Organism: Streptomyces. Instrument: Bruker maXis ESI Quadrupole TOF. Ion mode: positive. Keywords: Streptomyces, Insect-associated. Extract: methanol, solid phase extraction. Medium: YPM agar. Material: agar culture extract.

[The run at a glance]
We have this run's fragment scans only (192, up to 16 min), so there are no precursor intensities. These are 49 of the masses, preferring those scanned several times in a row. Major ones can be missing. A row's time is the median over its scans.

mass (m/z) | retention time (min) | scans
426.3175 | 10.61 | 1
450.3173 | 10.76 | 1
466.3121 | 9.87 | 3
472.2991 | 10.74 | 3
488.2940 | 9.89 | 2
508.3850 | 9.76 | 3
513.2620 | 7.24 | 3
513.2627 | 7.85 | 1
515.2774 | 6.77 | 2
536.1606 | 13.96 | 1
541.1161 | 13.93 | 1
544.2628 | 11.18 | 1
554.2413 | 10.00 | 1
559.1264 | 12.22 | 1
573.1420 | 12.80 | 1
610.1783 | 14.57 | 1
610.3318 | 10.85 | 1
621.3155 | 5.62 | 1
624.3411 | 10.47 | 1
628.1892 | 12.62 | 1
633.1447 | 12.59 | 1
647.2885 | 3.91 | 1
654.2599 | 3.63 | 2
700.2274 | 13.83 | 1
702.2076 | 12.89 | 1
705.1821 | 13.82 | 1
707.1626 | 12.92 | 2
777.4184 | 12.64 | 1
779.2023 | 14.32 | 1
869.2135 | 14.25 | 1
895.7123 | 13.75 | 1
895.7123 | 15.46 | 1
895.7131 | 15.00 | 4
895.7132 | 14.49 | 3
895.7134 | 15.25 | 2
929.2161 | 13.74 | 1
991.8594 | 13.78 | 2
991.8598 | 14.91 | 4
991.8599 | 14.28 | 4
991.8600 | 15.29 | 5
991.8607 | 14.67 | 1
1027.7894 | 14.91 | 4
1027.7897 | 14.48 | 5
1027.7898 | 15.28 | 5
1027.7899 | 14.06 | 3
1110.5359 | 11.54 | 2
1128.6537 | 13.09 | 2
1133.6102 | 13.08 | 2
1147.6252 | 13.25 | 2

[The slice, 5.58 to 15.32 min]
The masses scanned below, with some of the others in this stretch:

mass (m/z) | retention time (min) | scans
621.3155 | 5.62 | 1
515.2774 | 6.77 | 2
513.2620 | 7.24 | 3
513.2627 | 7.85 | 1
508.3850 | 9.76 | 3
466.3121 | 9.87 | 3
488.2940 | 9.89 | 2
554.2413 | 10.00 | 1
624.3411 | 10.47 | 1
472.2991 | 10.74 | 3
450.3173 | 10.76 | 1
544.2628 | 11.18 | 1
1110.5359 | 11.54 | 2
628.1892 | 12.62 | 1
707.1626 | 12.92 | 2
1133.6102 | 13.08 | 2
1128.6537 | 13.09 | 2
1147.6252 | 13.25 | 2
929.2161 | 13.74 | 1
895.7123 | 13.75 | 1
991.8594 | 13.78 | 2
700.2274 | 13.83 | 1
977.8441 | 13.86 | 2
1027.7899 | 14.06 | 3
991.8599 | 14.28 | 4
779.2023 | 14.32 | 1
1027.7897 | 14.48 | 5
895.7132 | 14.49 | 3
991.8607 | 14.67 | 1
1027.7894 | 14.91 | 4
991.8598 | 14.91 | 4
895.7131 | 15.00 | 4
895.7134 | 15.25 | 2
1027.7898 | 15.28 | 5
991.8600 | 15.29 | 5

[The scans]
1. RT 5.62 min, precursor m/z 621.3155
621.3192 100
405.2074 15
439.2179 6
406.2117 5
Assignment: Ion C27H46N6NaO9+, likely [M+Na]+ of C27H46N6O9; structure open. This scan alone may not settle the call.
Chance of each structure for C27H46N6O9 [M+Na]+: O=C1C=CC(=O)N(O)CCCCCNC(=O)CCC(=O)N(O)CCCCCNC(=O)CCC(=O)N(O)CCCCCN1 (in silico): 0.13; other: 0.87

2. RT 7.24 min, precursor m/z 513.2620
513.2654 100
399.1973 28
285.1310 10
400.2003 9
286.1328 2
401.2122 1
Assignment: Candidate ion formulas, none certain: C33H37O5+ 0.14.

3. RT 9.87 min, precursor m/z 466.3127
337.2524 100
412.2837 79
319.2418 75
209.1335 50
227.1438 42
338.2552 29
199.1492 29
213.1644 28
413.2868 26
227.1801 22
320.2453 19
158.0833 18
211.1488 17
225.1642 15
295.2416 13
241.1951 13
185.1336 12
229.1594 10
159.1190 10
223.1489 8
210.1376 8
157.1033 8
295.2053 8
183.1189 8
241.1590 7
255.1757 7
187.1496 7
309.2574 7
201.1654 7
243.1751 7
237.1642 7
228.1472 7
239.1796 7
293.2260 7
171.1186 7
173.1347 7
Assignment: C26H43NO6, seen as [M+H]+. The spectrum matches glycocholic acid, C(C)(CCC(=O)NCC(=O)O)C1CCC2C3C(O)CC4CC(O)CCC4(C)C3CC(O)C12C (MSI level 2). No standard was run, so an isomer is possible.
Peak assignments: m/z 157.1033 C12H13+; m/z 158.0833 C7H12NO3+ (*C(C)CCC(=O)NCC(=O)O); m/z 159.1190 C12H15+; m/z 171.1186 C13H15+; m/z 173.1347 C13H17+; m/z 183.1189 C14H15+; m/z 185.1336 C14H17+; m/z 187.1496 C14H19+; m/z 199.1492 C15H19+; m/z 201.1654 C15H21+; m/z 209.1335 C16H17+; m/z 211.1488 C16H19+; m/z 213.1644 C16H21+; m/z 223.1489 C17H19+; m/z 225.1642 C17H21+; m/z 227.1438 C16H19O+; m/z 227.1801 C17H23+; m/z 229.1594 C16H21O+; m/z 237.1642 C18H21+; m/z 239.1796 C18H23+; m/z 241.1590 C17H21O+; m/z 241.1951 C18H25+; m/z 243.1751 C17H23O+; m/z 319.2418 C24H31+; m/z 337.2524 C24H33O+; m/z 412.2837 C26H38NO3+ (3 H2O lost)

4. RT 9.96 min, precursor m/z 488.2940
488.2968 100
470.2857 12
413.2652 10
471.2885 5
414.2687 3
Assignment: Appears at about the same time as scan 3, and the two masses fit one molecule, C26H43NO6, as [M+H]+ there and [M+Na]+ here. Likely glycocholic acid, CC(CCC(=O)NCC(=O)O)C1CCC2C3C(O)CC4CC(O)CCC4(C)C3CC(O)C12C or a close isomer (C26H43NO6, [M+Na]+).
Chance of each structure for C26H43NO6 [M+Na]+: glycocholic acid, CC(CCC(=O)NCC(=O)O)C1CCC2C3C(O)CC4CC(O)CCC4(C)C3CC(O)C12C: 0.39; CC(CCC(=O)NCC(=O)O)C1CCC2C3CC(O)C4CC(O)CCC4(C)C3CC(O)C12C: 0.11; CC(CCC(=O)NCC(=O)O)C1CCC2C3(O)CCC4CC(O)CCC4(C)C3CC(O)C12C: 0.05; other: 0.45
Peak assignments: m/z 413.2652 C24H38NaO4+ (C2H5NO2 lost); m/z 470.2857 C26H41NNaO5+ (H2O lost); m/z 488.2968 C26H43NNaO6+ precursor

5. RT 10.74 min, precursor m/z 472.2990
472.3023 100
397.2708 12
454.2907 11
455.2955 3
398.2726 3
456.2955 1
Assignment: Tentatively glycodeoxycholic acid, CC(CCC(=O)NCC(=O)O)C1CCC2C3CCC4CC(O)CCC4(C)C3CC(O)C12C (C26H43NO5, [M+Na]+).
Chance of each structure for C26H43NO5 [M+Na]+: glycodeoxycholic acid, CC(CCC(=O)NCC(=O)O)C1CCC2C3CCC4CC(O)CCC4(C)C3CC(O)C12C: 0.68; Glycoursodeoxycholic acid, CC(CCC(=O)NCC(=O)O)C1CCC2C3C(O)CC4CC(O)CCC4(C)C3CCC12C: 0.04; Glycohyodeoxycholic acid, CC(CCC(=O)NCC(=O)O)C1CCC2C3CC(O)C4CC(O)CCC4(C)C3CCC12C: 0.04; other: 0.24
Peak assignments: m/z 397.2708 C24H38NaO3+ (C2H5NO2 lost); m/z 454.2907 C26H41NNaO4+ (H2O lost); m/z 472.3023 C26H43NNaO5+ precursor

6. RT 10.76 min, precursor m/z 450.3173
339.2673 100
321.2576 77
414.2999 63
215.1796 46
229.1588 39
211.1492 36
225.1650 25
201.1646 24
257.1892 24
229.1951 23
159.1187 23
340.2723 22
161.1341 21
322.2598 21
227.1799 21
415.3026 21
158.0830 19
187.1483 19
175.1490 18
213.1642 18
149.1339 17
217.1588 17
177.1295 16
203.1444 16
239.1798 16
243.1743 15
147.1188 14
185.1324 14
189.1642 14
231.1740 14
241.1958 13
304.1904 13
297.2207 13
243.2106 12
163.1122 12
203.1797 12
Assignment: Comes out with scan 5, and the two masses fit one molecule, C26H43NO5, as [M+Na]+ there and [M+H]+ here. Without that clue: Likely Glycoursodeoxycholic acid, CC(CCC(=O)NCC(=O)O)C1CCC2C3C(O)CC4CC(O)CCC4(C)C3CCC12C (C26H43NO5, [M+H]+).
Chance of each structure for C26H43NO5 [M+H]+: Glycoursodeoxycholic acid, CC(CCC(=O)NCC(=O)O)C1CCC2C3C(O)CC4CC(O)CCC4(C)C3CCC12C: 0.80; glycodeoxycholic acid, CC(CCC(=O)NCC(=O)O)C1CCC2C3CCC4CC(O)CCC4(C)C3CC(O)C12C: 0.03; other: 0.17
Peak assignments: m/z 147.1188 C11H15+; m/z 149.1339 C11H17+; m/z 158.0830 C7H12NO3+ (*C(C)CCC(=O)NCC(=O)O); m/z 159.1187 C12H15+; m/z 161.1341 C12H17+; m/z 163.1122 C11H15O+; m/z 175.1490 C13H19+; m/z 177.1295 C12H17O+; m/z 185.1324 C14H17+; m/z 187.1483 C14H19+; m/z 189.1642 C14H21+; m/z 201.1646 C15H21+; m/z 203.1444 C14H19O+; m/z 203.1797 C15H23+; m/z 211.1492 C16H19+; m/z 213.1642 C16H21+; m/z 215.1796 C16H23+; m/z 217.1588 C15H21O+; m/z 225.1650 C17H21+; m/z 227.1799 C17H23+; m/z 229.1588 C16H21O+; m/z 229.1951 C17H25+; m/z 231.1740 C16H23O+; m/z 239.1798 C18H23+; m/z 241.1958 C18H25+; m/z 243.1743 C17H23O+; m/z 243.2106 C18H27+; m/z 257.1892 C18H25O+; m/z 304.1904 C18H26NO3+; m/z 321.2576 C24H33+; m/z 339.2673 C24H35O+; m/z 414.2999 C26H40NO3+ (2 H2O lost)

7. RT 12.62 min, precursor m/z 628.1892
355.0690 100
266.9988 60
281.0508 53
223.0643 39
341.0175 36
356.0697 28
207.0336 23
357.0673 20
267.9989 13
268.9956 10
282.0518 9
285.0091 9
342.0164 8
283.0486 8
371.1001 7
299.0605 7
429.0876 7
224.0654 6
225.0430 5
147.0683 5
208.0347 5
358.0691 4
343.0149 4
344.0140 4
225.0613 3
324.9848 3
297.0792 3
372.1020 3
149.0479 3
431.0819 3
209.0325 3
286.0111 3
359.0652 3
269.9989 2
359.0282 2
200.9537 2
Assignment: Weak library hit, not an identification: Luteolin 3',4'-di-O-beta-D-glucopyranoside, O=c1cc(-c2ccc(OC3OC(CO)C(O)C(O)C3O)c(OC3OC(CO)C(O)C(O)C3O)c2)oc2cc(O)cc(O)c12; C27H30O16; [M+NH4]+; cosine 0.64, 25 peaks.

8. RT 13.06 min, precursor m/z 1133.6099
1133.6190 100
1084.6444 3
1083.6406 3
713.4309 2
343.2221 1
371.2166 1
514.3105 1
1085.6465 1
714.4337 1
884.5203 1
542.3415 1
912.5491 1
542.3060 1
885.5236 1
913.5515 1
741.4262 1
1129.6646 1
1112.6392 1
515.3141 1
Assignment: Composition C54H90N6NaO18+; not identified further. Another ion of the same compound would help confirm this.

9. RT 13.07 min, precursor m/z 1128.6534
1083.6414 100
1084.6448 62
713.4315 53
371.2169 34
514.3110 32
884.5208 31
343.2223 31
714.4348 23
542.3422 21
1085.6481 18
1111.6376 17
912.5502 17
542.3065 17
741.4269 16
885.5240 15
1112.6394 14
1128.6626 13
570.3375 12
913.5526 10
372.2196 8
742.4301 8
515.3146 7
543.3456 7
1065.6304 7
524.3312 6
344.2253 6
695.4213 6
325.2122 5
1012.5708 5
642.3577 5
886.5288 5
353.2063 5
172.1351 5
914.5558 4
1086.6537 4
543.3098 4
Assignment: Tentatively valinomycin, CC1OC(=O)C(C(C)C)N=C(O)C(C(C)C)OC(=O)C(C(C)C)N=C(O)C(C)OC(=O)C(C(C)C)N=C(O)C(C(C)C)OC(=O)C(C(C)C)N=C(O)C(C)OC(=O)C(C(C)C)N=C(O)C(C(C)C)OC(=O)C(C(C)C)N=C1O (C54H90N6O18, [M+NH4]+).
Chance of each structure for C54H90N6O18 [M+NH4]+: valinomycin, CC1OC(=O)C(C(C)C)N=C(O)C(C(C)C)OC(=O)C(C(C)C)N=C(O)C(C)OC(=O)C(C(C)C)N=C(O)C(C(C)C)OC(=O)C(C(C)C)N=C(O)C(C)OC(=O)C(C(C)C)N=C(O)C(C(C)C)OC(=O)C(C(C)C)N=C1O: 0.57; CC1OC(=O)C(C(C)C)NC(=O)C(C(C)C)NC(=O)C(C(C)C)OC(=O)C(C)OC(=O)C(C(C)C)NC(=O)C(C(C)C)OC(=O)C(C(C)C)NC(=O)C(C)OC(=O)C(C(C)C)NC(=O)C(C(C)C)OC(=O)C(C(C)C)NC1=O: 0.38; other: 0.05
Peak assignments: m/z 172.1351 C9H18NO2+; m/z 1083.6414 C53H91N6O17+ (CH3NO lost); m/z 1084.6448 C52H90N7O17+ (C2H4O lost); m/z 1111.6376 C54H91N6O18+ (NH3 lost); m/z 1112.6394 C53H90N7O18+ (CH4 lost); m/z 1128.6626 C54H94N7O18+ precursor

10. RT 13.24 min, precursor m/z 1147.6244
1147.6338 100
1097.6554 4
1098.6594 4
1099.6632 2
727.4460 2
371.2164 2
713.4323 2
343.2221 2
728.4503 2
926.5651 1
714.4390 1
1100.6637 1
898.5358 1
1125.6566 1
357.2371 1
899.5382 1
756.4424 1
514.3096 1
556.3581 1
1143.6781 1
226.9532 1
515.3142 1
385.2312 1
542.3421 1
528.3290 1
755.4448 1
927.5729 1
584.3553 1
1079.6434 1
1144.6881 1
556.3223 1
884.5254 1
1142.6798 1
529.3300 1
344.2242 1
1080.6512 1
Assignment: Ion C55H92N6NaO18+, likely [M+Na]+ of C55H92N6O18; structure open. Another ion of the same compound would help confirm this.
Peak assignments: m/z 1098.6594 C54H92N5O18+ (CNNa lost); m/z 1147.6338 C55H92N6NaO18+ precursor

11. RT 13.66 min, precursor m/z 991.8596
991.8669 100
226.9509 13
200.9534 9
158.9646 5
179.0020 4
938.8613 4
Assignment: Reads as siloxane background ion. This scan alone may not settle the call.

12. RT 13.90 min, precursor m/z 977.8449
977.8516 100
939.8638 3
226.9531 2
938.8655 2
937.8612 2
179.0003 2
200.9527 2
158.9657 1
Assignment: Reads as siloxane background ion. This scan alone may not settle the call.

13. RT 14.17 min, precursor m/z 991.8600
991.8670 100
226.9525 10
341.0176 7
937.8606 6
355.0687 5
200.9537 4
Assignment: Reads as siloxane background ion.

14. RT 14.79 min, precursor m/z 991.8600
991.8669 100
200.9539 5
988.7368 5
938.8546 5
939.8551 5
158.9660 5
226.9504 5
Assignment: Reads as siloxane background ion. This scan alone may not settle the call.

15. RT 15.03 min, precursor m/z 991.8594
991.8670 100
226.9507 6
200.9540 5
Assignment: Reads as siloxane background ion. This scan alone may not settle the call.

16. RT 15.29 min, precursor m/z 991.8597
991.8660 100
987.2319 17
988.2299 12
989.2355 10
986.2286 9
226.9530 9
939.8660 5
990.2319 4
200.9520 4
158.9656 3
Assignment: Reads as siloxane background ion. This scan alone may not settle the call.

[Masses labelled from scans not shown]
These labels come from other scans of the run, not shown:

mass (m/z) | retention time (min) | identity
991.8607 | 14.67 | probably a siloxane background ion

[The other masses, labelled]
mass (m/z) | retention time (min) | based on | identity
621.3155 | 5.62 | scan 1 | probably C27H46N6O9 [M+Na]+
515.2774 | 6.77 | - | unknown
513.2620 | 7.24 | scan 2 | unknown
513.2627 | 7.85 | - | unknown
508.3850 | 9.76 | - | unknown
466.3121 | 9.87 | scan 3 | putatively glycocholic acid, C26H43NO6 [M+H]+
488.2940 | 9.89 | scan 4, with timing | probably [M+Na]+ of the molecule that gives 466.3121 (putatively glycocholic acid)
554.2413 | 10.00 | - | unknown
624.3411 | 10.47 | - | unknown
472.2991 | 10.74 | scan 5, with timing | tentatively glycodeoxycholic acid, C26H43NO5 [M+Na]+, though it may just be [M+Na]+ of the molecule that gives 450.3173 (likely Glycoursodeoxycholic acid)
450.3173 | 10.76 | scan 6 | likely Glycoursodeoxycholic acid, C26H43NO5 [M+H]+
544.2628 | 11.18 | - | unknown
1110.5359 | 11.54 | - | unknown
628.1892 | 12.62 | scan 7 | unknown
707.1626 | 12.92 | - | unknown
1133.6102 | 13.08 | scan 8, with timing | probably [M+Na]+ of the molecule that gives 1128.6537 (tentatively valinomycin)
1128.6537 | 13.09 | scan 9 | tentatively valinomycin, C54H90N6O18 [M+NH4]+
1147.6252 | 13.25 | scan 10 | probably C55H92N6O18 [M+Na]+
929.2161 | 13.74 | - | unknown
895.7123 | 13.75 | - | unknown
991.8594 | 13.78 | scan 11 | probably a siloxane background ion
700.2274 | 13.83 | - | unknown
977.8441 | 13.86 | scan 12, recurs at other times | probably a siloxane background ion (perhaps background, or a peak's tail)
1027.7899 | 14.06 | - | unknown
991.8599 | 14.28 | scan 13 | probably a siloxane background ion
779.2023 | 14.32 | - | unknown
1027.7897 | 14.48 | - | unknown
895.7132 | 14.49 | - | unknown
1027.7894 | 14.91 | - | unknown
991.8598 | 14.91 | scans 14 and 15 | probably a siloxane background ion
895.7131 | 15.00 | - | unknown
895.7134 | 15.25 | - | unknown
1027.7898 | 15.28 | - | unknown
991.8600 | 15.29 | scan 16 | probably a siloxane background ion

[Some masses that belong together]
- At 9.87 min, 2 masses probably come from one molecule, putatively glycocholic acid (C26H43NO6): 466.3121 [M+H]+ and 488.2940 [M+Na]+.
- At 13.09 min, 2 masses probably come from one molecule, tentatively valinomycin (C54H90N6O18): 1128.6537 [M+NH4]+ and 1133.6102 [M+Na]+.